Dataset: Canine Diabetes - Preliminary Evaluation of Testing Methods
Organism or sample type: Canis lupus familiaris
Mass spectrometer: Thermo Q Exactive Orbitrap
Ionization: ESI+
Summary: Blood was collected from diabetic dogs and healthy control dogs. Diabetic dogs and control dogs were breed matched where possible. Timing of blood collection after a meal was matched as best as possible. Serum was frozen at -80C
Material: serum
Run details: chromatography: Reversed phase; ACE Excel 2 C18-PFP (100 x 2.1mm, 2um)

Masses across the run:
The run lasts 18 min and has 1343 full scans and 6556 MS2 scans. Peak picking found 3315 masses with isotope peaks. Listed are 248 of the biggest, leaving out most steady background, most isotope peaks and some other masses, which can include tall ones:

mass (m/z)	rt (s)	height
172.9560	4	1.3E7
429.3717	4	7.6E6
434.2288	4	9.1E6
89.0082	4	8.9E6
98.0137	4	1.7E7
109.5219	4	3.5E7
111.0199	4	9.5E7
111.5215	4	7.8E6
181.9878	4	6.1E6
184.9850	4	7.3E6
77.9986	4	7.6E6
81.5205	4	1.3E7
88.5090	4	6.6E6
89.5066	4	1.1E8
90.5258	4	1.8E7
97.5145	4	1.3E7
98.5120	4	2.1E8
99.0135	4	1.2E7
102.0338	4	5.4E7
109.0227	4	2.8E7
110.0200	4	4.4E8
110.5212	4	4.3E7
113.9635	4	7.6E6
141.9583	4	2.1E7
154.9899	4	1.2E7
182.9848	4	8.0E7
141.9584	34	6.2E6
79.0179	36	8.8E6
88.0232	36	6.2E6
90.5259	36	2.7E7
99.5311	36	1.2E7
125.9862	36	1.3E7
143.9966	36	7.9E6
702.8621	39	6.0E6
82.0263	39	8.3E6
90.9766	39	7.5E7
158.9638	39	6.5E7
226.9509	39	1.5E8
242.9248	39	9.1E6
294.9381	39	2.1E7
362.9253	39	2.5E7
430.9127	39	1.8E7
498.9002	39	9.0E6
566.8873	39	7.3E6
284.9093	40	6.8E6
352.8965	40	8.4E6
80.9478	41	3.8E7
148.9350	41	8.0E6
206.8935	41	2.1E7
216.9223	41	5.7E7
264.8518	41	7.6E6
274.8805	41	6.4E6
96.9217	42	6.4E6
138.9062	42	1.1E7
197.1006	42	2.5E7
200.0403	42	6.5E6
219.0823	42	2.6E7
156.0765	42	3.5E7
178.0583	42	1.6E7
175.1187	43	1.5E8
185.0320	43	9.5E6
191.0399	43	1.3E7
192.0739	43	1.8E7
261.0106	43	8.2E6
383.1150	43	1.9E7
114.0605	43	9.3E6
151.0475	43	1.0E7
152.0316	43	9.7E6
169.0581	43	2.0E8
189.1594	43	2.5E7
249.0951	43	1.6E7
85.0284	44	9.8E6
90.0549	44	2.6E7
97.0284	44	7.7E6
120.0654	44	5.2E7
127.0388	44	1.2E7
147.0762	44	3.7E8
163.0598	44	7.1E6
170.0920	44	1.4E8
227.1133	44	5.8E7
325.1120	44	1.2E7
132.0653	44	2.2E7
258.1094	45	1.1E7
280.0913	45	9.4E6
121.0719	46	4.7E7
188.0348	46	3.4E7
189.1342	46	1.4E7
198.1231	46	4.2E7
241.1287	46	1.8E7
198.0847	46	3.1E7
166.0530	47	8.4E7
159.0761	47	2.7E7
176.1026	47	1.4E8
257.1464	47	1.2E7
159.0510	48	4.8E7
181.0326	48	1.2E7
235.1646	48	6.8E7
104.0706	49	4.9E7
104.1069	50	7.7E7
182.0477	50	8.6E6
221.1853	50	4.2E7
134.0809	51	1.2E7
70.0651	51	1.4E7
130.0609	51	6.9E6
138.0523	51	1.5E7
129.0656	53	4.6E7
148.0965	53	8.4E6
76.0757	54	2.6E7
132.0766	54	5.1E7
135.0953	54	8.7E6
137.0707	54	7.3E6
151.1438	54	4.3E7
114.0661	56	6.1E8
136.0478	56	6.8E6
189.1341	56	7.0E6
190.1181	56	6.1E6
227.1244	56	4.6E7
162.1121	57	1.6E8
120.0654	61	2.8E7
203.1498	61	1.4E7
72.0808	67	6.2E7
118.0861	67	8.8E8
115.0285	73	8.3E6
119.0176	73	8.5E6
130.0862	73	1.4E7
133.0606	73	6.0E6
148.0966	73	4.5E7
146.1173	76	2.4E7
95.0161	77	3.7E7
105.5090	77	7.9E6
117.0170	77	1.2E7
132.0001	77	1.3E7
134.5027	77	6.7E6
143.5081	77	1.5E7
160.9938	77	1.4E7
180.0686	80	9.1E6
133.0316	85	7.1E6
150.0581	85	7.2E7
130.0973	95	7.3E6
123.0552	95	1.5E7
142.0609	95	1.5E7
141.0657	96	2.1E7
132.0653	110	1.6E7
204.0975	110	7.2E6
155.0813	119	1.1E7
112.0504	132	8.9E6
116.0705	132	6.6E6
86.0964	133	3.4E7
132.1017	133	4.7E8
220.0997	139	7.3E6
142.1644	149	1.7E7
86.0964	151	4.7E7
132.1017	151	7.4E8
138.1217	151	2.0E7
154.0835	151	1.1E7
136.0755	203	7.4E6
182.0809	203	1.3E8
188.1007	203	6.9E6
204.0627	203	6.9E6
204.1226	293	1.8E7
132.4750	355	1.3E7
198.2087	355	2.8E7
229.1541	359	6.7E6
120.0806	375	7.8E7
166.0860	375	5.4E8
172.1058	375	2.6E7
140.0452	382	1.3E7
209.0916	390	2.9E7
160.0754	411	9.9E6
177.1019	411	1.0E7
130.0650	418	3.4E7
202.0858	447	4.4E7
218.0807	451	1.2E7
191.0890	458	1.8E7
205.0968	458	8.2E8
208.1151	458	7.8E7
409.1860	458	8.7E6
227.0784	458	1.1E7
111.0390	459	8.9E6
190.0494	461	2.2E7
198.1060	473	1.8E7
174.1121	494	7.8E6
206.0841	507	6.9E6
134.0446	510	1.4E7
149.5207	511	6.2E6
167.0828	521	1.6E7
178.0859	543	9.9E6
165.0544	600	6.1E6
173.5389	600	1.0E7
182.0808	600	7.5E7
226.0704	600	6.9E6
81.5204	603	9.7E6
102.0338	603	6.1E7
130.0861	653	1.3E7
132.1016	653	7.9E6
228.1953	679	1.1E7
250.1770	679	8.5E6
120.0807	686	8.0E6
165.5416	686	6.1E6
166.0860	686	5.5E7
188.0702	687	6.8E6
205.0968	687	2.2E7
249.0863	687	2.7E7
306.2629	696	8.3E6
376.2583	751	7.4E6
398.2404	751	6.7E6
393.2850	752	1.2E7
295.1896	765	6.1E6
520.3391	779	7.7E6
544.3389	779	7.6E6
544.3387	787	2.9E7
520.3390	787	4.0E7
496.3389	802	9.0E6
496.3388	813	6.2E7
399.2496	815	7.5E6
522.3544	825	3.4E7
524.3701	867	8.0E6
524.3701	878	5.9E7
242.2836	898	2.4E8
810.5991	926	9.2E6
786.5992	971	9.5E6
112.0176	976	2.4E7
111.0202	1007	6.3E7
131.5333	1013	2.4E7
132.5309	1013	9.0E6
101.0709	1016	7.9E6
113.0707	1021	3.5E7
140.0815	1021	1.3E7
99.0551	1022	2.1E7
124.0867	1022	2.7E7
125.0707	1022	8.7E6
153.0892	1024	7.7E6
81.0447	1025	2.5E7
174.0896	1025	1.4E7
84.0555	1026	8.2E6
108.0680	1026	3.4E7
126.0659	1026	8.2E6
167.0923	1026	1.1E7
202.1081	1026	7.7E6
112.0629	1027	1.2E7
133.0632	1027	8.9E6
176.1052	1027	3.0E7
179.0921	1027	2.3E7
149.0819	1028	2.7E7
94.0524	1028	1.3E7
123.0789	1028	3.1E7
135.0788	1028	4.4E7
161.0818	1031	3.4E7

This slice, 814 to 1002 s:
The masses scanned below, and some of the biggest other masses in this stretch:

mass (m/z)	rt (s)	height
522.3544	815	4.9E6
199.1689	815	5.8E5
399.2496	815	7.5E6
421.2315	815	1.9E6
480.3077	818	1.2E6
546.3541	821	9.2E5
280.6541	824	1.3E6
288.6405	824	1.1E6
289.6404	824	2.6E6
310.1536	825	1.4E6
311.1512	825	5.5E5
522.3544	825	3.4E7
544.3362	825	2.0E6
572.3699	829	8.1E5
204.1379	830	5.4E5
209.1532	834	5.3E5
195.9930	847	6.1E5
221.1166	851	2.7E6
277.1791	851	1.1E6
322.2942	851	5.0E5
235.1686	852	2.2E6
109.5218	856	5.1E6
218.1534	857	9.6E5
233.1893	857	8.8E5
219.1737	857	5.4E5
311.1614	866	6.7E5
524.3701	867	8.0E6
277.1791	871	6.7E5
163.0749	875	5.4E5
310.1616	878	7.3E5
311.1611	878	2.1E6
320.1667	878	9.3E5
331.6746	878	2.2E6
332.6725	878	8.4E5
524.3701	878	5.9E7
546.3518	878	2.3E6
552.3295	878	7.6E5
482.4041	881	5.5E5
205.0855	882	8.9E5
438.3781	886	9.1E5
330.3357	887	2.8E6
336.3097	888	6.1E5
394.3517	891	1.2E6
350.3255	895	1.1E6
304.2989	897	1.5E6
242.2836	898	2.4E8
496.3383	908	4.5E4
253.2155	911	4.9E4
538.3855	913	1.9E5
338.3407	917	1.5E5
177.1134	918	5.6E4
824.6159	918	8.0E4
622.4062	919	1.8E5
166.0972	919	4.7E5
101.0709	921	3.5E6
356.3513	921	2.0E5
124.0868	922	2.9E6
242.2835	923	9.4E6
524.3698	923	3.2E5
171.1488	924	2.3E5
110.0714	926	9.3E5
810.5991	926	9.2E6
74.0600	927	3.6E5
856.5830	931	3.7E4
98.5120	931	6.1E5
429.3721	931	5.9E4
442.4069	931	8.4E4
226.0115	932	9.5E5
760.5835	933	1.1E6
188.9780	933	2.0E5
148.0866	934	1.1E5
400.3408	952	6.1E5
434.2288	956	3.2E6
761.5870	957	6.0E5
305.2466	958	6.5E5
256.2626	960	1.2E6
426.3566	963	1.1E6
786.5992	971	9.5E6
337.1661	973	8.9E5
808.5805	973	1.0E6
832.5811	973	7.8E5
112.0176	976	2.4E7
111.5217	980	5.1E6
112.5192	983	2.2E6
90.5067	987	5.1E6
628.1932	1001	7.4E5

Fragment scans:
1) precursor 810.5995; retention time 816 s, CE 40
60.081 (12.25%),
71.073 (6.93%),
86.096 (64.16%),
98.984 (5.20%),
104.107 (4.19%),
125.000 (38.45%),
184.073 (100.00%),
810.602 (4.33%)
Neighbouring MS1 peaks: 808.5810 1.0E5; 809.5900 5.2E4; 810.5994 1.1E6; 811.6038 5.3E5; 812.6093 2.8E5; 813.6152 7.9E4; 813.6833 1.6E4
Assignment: PC 38:4, C46H84NO8P, [M+H]+; phosphatidylcholine by its class-specific fragments. Only the total of carbons and double bonds is known.

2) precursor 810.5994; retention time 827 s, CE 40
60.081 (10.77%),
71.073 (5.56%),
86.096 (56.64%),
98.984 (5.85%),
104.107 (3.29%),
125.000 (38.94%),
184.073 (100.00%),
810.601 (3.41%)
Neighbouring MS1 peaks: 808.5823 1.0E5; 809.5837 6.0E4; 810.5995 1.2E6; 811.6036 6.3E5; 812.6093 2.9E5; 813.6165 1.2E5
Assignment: Fragments are those of a phosphatidylcholine. Mass fits PC 38:4, C46H84NO8P, as [M+H]+. Only the total of carbons and double bonds is known.

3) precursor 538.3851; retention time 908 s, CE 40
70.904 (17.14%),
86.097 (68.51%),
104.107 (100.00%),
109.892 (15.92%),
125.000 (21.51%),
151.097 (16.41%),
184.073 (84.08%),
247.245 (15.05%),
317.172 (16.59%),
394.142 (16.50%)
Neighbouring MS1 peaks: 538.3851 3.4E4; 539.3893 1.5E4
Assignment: [M+H]+ of LPC 19:0, C27H56NO7P (rule-based lipid annotation).

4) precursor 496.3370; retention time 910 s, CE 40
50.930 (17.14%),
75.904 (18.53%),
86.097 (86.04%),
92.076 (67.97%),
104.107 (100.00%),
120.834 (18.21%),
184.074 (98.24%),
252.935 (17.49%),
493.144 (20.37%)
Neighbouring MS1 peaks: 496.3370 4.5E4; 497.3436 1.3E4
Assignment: lysophosphatidylcholine; LPC 16:0; C24H50NO7P; [M+H]+.

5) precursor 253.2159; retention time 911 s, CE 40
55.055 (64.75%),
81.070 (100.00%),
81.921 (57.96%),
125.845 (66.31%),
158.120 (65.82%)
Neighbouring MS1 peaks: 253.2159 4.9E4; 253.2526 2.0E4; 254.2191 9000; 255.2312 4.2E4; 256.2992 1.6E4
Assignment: Ion formula C16H29O2+; adduct and structure open. Much of the strong signal is not assigned to this ion.

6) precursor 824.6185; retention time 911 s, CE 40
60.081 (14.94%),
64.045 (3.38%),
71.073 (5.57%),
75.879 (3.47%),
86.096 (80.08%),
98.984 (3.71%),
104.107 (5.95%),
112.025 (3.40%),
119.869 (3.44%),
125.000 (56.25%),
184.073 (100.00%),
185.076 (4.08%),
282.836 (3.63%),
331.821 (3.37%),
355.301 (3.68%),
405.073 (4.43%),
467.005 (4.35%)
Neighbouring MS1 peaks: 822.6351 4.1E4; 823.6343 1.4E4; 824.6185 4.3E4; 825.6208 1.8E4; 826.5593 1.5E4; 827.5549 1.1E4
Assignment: Ion formula C47H87NO8P+; adduct and structure open. (p = 0.99) Likely class: Glycerophospholipids.

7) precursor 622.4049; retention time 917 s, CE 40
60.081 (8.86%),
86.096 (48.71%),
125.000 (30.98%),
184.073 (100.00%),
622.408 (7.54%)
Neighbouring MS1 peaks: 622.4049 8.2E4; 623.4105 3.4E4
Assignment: C31H61NO9P+; most likely C31H61NO9P as [M]+. No structure assigned. (p = 0.96) Likely class: Glycerophospholipids.

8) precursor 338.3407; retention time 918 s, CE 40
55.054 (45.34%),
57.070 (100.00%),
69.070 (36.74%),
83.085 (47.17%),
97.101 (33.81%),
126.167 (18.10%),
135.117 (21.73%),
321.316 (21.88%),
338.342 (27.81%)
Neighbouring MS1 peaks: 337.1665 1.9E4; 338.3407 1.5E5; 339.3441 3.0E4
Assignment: Ion formula C22H44NO+; adduct and structure open. (p = 1.00)

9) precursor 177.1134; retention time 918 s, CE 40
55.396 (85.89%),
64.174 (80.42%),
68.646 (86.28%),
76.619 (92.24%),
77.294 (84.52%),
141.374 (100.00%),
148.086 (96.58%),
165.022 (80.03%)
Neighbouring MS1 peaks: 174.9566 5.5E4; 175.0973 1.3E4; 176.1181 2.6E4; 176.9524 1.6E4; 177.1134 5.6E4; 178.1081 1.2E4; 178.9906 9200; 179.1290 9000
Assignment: Best ion formula, uncertain: C9H13N4+. Another ion of the same compound would help confirm this. Much of the strong signal is not assigned to this ion.

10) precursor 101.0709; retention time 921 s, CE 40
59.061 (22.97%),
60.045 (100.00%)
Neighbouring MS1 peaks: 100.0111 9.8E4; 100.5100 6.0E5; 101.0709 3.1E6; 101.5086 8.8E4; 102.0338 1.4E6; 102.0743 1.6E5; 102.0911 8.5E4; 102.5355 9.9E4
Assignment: Ion formula C4H9N2O+; adduct and structure open. (p = 1.00)

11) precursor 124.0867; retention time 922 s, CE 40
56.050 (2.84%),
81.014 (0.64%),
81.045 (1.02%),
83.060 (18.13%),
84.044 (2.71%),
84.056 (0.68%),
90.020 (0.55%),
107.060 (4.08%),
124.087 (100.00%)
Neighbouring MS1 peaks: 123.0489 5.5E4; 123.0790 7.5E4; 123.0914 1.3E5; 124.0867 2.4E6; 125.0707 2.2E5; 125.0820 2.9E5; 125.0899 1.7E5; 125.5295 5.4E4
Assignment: Ion formula C6H10N3+; adduct and structure open. (p = 1.00) Likely class: Diazines.

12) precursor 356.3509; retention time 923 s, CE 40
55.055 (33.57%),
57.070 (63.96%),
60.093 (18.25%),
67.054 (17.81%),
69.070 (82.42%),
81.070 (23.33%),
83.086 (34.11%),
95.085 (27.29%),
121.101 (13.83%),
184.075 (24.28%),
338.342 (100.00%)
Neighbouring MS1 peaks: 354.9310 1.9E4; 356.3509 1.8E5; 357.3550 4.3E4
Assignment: C22H46NO2+; most likely C22H45NO2 as [M+H]+. No structure assigned. (p = 0.77)

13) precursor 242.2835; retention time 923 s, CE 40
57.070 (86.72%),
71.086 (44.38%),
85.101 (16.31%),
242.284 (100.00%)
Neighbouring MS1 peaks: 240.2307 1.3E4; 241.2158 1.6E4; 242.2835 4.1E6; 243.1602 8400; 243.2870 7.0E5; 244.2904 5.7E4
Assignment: Ion formula C16H36N+; adduct and structure open. (p = 1.00)

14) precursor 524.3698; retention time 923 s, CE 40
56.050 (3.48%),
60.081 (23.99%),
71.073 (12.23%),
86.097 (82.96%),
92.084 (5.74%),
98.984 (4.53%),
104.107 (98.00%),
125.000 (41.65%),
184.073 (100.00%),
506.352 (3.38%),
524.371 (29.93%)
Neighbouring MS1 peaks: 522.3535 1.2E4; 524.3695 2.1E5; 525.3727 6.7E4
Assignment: [M+H]+ of LPC 18:0, C26H54NO7P (rule-based lipid annotation).

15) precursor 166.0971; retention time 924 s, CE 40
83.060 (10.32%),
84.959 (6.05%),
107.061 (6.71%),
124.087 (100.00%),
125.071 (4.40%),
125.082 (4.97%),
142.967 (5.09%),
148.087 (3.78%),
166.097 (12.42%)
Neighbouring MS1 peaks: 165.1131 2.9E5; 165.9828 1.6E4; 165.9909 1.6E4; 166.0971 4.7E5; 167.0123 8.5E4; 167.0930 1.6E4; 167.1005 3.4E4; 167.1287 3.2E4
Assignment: C8H12N3O+; most likely C8H11N3O as [M+H]+. No structure assigned. (p = 0.84)

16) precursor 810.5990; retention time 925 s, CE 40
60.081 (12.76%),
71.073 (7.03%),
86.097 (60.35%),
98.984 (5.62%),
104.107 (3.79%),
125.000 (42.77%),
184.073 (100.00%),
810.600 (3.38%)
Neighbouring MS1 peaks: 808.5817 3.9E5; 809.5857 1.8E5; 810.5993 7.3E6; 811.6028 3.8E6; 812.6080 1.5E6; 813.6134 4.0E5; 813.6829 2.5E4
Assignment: Fragments are those of a phosphatidylcholine. Mass fits PC 38:4, C46H84NO8P, as [M+H]+. Only the total of carbons and double bonds is known.

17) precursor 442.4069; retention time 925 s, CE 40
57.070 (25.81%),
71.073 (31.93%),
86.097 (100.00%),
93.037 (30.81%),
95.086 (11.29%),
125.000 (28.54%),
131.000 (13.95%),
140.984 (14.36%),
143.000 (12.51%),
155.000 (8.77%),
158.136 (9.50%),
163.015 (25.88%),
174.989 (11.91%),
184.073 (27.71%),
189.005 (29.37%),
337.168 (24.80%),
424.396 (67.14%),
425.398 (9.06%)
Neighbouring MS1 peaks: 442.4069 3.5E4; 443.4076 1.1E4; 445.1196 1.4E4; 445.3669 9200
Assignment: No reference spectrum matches. Candidate ion formulas, none certain: C27H56NOS+ 0.41. Precursor loses H2O to 424.396.

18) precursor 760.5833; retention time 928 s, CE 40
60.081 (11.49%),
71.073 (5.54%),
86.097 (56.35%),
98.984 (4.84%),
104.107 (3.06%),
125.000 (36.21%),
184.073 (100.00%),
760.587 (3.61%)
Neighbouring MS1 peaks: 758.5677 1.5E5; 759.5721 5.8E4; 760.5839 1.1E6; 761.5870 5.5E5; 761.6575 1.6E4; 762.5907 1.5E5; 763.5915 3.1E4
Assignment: Fragments are those of a phosphatidylcholine. Mass fits PC 34:1, C42H82NO8P, as [M+H]+. Only the total of carbons and double bonds is known.

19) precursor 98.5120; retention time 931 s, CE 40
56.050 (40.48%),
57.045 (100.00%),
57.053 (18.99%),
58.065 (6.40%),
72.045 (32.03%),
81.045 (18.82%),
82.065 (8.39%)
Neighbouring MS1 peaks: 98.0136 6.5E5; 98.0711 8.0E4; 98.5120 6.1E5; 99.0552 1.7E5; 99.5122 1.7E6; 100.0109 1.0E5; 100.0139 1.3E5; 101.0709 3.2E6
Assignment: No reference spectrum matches. No formula scored well. The spectrum may be mixed.

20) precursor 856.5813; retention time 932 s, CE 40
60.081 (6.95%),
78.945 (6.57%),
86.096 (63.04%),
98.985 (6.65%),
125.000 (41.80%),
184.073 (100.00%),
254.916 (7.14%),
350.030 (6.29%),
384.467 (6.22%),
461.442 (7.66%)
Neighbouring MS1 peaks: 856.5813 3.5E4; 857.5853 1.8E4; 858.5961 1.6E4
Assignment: [M+H]+ of PC 42:9, C50H82NO8P. (p = 0.97)

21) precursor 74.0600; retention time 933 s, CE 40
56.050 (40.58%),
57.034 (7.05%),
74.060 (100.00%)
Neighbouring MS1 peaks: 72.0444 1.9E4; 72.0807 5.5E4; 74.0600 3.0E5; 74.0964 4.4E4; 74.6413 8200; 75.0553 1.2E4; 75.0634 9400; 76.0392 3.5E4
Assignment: Tentatively Aminoacetone, CC(=O)CN (C3H7NO, [M+H]+). (p = 0.52).
Candidates for C3H7NO [M+H]+, with the chance of each: Aminoacetone, CC(=O)CN (52%) | other (48%)

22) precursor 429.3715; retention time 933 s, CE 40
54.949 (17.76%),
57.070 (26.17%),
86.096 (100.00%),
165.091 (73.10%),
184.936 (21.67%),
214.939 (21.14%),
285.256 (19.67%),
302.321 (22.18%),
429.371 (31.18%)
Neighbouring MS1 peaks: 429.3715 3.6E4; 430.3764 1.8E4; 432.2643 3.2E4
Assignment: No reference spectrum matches. No formula scored well.

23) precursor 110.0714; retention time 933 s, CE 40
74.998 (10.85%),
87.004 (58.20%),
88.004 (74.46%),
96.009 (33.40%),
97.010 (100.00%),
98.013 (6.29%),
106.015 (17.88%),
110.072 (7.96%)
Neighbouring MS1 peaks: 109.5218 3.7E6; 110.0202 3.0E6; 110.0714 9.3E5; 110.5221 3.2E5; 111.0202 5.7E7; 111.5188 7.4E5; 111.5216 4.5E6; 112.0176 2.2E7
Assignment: C5H8N3+; most likely C5H7N3 as [M+H]+. No structure assigned. Much of the strong signal is not assigned to this ion. The spectrum may be mixed.

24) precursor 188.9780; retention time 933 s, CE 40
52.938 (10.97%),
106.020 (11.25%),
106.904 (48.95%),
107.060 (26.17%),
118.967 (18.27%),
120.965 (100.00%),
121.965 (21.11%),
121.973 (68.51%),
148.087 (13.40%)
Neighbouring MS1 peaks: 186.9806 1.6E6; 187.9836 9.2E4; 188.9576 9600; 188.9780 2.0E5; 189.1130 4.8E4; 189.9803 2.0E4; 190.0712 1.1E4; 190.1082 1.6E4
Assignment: Likely inorganic or metal-containing ion. (p = 0.80)

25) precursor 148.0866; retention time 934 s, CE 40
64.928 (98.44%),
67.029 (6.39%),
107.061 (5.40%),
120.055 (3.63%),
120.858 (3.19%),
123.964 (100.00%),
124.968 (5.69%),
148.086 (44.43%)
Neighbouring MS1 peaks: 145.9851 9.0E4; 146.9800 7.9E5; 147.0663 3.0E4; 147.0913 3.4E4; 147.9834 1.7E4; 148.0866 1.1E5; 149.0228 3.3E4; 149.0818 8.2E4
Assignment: Best ion formula, uncertain: C8H10N3+. Much of the strong signal is not assigned to this ion.

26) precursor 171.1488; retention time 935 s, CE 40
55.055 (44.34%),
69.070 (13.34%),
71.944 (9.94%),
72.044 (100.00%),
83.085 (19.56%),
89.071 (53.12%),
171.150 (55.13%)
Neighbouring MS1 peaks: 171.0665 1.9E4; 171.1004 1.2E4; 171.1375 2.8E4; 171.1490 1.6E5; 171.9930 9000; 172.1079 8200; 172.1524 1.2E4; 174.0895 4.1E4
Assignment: C9H19N2O+; most likely C9H18N2O as [M+H]+. No structure assigned. (p = 0.88).
Candidates for C9H18N2O [M+H]+, with the chance of each: 3-Cyclohexyl-1,1-dimethylurea, CN(C)C(=O)NC1CCCCC1 (27%) | other (73%)

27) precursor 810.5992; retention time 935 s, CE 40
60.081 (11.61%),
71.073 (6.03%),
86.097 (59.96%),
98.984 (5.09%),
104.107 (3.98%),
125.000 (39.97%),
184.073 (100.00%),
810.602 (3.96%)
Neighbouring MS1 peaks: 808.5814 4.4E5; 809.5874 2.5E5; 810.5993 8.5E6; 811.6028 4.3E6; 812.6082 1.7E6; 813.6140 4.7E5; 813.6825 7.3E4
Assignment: Fragments are those of a phosphatidylcholine. Mass fits PC 38:4, C46H84NO8P, as [M+H]+. Sum composition; the individual chains are not resolved.

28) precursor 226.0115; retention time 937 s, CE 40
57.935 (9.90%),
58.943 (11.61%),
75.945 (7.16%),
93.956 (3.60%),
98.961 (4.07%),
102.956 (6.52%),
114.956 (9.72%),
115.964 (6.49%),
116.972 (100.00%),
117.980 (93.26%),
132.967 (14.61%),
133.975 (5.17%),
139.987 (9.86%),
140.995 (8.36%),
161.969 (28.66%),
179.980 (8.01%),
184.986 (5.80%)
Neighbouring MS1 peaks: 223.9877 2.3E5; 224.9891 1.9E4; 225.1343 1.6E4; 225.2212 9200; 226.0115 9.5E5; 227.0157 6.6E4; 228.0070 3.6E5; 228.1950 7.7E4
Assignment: Likely inorganic or metal-containing ion. (p = 0.80)

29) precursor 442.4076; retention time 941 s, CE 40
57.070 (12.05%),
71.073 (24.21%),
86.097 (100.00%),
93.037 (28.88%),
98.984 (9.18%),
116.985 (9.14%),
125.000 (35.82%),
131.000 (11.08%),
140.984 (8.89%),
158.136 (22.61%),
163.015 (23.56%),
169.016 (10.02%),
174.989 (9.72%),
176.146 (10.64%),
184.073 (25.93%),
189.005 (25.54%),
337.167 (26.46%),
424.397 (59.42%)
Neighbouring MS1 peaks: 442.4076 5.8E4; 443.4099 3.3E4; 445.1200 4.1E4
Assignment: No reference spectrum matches. No formula scored well. Precursor loses H2O to 424.397.

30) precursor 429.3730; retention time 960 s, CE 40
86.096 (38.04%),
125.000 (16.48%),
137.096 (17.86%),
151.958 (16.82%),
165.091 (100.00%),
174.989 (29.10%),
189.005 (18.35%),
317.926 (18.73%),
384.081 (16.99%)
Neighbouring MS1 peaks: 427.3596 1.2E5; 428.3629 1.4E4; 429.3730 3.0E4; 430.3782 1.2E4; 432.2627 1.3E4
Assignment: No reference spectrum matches. No formula scored well.

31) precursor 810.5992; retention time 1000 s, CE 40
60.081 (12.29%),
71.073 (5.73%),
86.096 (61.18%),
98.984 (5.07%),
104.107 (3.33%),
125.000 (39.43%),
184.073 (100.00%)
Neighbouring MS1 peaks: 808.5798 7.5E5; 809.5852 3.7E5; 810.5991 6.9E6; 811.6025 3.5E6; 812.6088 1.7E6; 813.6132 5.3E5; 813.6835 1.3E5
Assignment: Level 3: PC 38:4 | C46H84NO8P | [M+H]+.

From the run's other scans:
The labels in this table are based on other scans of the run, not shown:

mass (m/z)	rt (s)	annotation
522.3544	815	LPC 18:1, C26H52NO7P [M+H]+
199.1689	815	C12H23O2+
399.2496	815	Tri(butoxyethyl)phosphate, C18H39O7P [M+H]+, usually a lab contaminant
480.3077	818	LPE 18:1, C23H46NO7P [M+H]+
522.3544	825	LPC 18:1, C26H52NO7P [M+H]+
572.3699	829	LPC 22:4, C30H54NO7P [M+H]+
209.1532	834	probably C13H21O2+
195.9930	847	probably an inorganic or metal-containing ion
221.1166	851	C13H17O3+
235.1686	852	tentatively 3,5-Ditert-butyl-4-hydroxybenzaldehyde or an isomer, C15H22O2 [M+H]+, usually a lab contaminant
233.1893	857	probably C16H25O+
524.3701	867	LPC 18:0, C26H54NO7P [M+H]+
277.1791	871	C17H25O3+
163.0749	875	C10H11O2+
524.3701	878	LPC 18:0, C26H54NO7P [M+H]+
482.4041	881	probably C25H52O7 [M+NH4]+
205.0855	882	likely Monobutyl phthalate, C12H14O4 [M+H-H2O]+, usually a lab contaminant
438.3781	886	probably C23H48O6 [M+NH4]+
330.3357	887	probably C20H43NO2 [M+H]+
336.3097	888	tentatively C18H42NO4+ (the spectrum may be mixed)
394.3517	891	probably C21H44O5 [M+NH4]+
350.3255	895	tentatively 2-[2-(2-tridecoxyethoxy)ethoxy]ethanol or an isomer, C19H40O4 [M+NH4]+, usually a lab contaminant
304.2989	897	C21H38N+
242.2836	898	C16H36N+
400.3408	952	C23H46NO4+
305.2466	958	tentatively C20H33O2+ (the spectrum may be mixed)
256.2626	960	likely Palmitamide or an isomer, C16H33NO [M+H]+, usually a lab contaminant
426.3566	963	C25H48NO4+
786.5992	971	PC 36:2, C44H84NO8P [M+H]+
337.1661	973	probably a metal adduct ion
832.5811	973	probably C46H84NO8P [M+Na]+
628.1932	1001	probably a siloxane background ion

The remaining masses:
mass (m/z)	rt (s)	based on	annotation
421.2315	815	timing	probably [M+Na]+ of the molecule that gives 399.2496 (Tri(butoxyethyl)phosphate), usually a lab contaminant
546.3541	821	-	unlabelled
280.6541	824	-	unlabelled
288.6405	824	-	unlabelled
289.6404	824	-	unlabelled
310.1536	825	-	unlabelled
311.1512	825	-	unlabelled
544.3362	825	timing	probably [M+Na]+ of the molecule that gives 522.3544 (LPC 18:1)
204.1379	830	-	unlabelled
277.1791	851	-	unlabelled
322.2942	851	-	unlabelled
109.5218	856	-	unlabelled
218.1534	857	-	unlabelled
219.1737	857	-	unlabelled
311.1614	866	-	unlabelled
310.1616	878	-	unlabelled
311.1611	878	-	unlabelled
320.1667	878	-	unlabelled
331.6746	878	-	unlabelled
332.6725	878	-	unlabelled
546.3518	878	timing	probably [M+Na]+ of the molecule that gives 524.3701 (LPC 18:0)
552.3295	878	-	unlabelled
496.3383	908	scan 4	LPC 16:0, C24H50NO7P [M+H]+
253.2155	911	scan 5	probably C16H29O2+ (the spectrum may be mixed)
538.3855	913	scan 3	LPC 19:0, C27H56NO7P [M+H]+
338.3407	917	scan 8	C22H44NO+
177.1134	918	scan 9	tentatively C9H13N4+ (the spectrum may be mixed)
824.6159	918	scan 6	C47H87NO8P+
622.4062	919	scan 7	probably C31H61NO9P [M]+
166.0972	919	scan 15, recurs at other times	probably C8H11N3O [M+H]+ (perhaps background, or a peak's tail)
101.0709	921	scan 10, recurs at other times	C4H9N2O+ (perhaps background, or a peak's tail)
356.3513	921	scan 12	probably C22H45NO2 [M+H]+
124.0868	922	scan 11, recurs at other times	C6H10N3+ (perhaps background, or a peak's tail)
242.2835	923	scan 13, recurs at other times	C16H36N+ (perhaps background, or a peak's tail)
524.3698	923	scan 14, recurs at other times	LPC 18:0, C26H54NO7P [M+H]+ (perhaps background, or a peak's tail)
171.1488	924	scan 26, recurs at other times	probably C9H18N2O [M+H]+ (perhaps background, or a peak's tail)
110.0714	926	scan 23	probably C5H7N3 [M+H]+ (the spectrum may be mixed)
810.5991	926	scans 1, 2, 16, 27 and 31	PC 38:4, C46H84NO8P [M+H]+
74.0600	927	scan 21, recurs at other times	tentatively Aminoacetone, C3H7NO [M+H]+ (perhaps background, or a peak's tail)
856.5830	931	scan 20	PC 42:9, C50H82NO8P [M+H]+
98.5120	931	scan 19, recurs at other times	unlabelled (perhaps background, or a peak's tail)
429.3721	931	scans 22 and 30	unlabelled
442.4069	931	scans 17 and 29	unlabelled
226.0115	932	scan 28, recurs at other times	probably an inorganic or metal-containing ion (perhaps background, or a peak's tail)
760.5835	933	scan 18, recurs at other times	PC 34:1, C42H82NO8P [M+H]+ (perhaps background, or a peak's tail)
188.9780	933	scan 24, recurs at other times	probably an inorganic or metal-containing ion (perhaps background, or a peak's tail)
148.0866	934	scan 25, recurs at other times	tentatively C8H10N3+ (the spectrum may be mixed) (perhaps background, or a peak's tail)
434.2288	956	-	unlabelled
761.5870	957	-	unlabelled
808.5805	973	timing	probably [M+Na]+ of the molecule that gives 786.5992 (PC 36:2)
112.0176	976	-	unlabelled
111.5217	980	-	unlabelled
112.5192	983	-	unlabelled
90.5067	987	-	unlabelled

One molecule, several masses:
- At 815 s, 2 masses probably come from one molecule, Tri(butoxyethyl)phosphate (C18H39O7P), usually a lab contaminant: 399.2496 [M+H]+ and 421.2315 [M+Na]+.
- At 825 s, 2 masses probably come from one molecule, LPC 18:1 (C26H52NO7P): 522.3544 [M+H]+ and 544.3362 [M+Na]+.
- At 878 s, 2 masses probably come from one molecule, LPC 18:0 (C26H54NO7P): 524.3701 [M+H]+ and 546.3518 [M+Na]+.
- At 971 s, 2 masses probably come from one molecule, PC 36:2 (C44H84NO8P): 786.5992 [M+H]+ and 808.5805 [M+Na]+.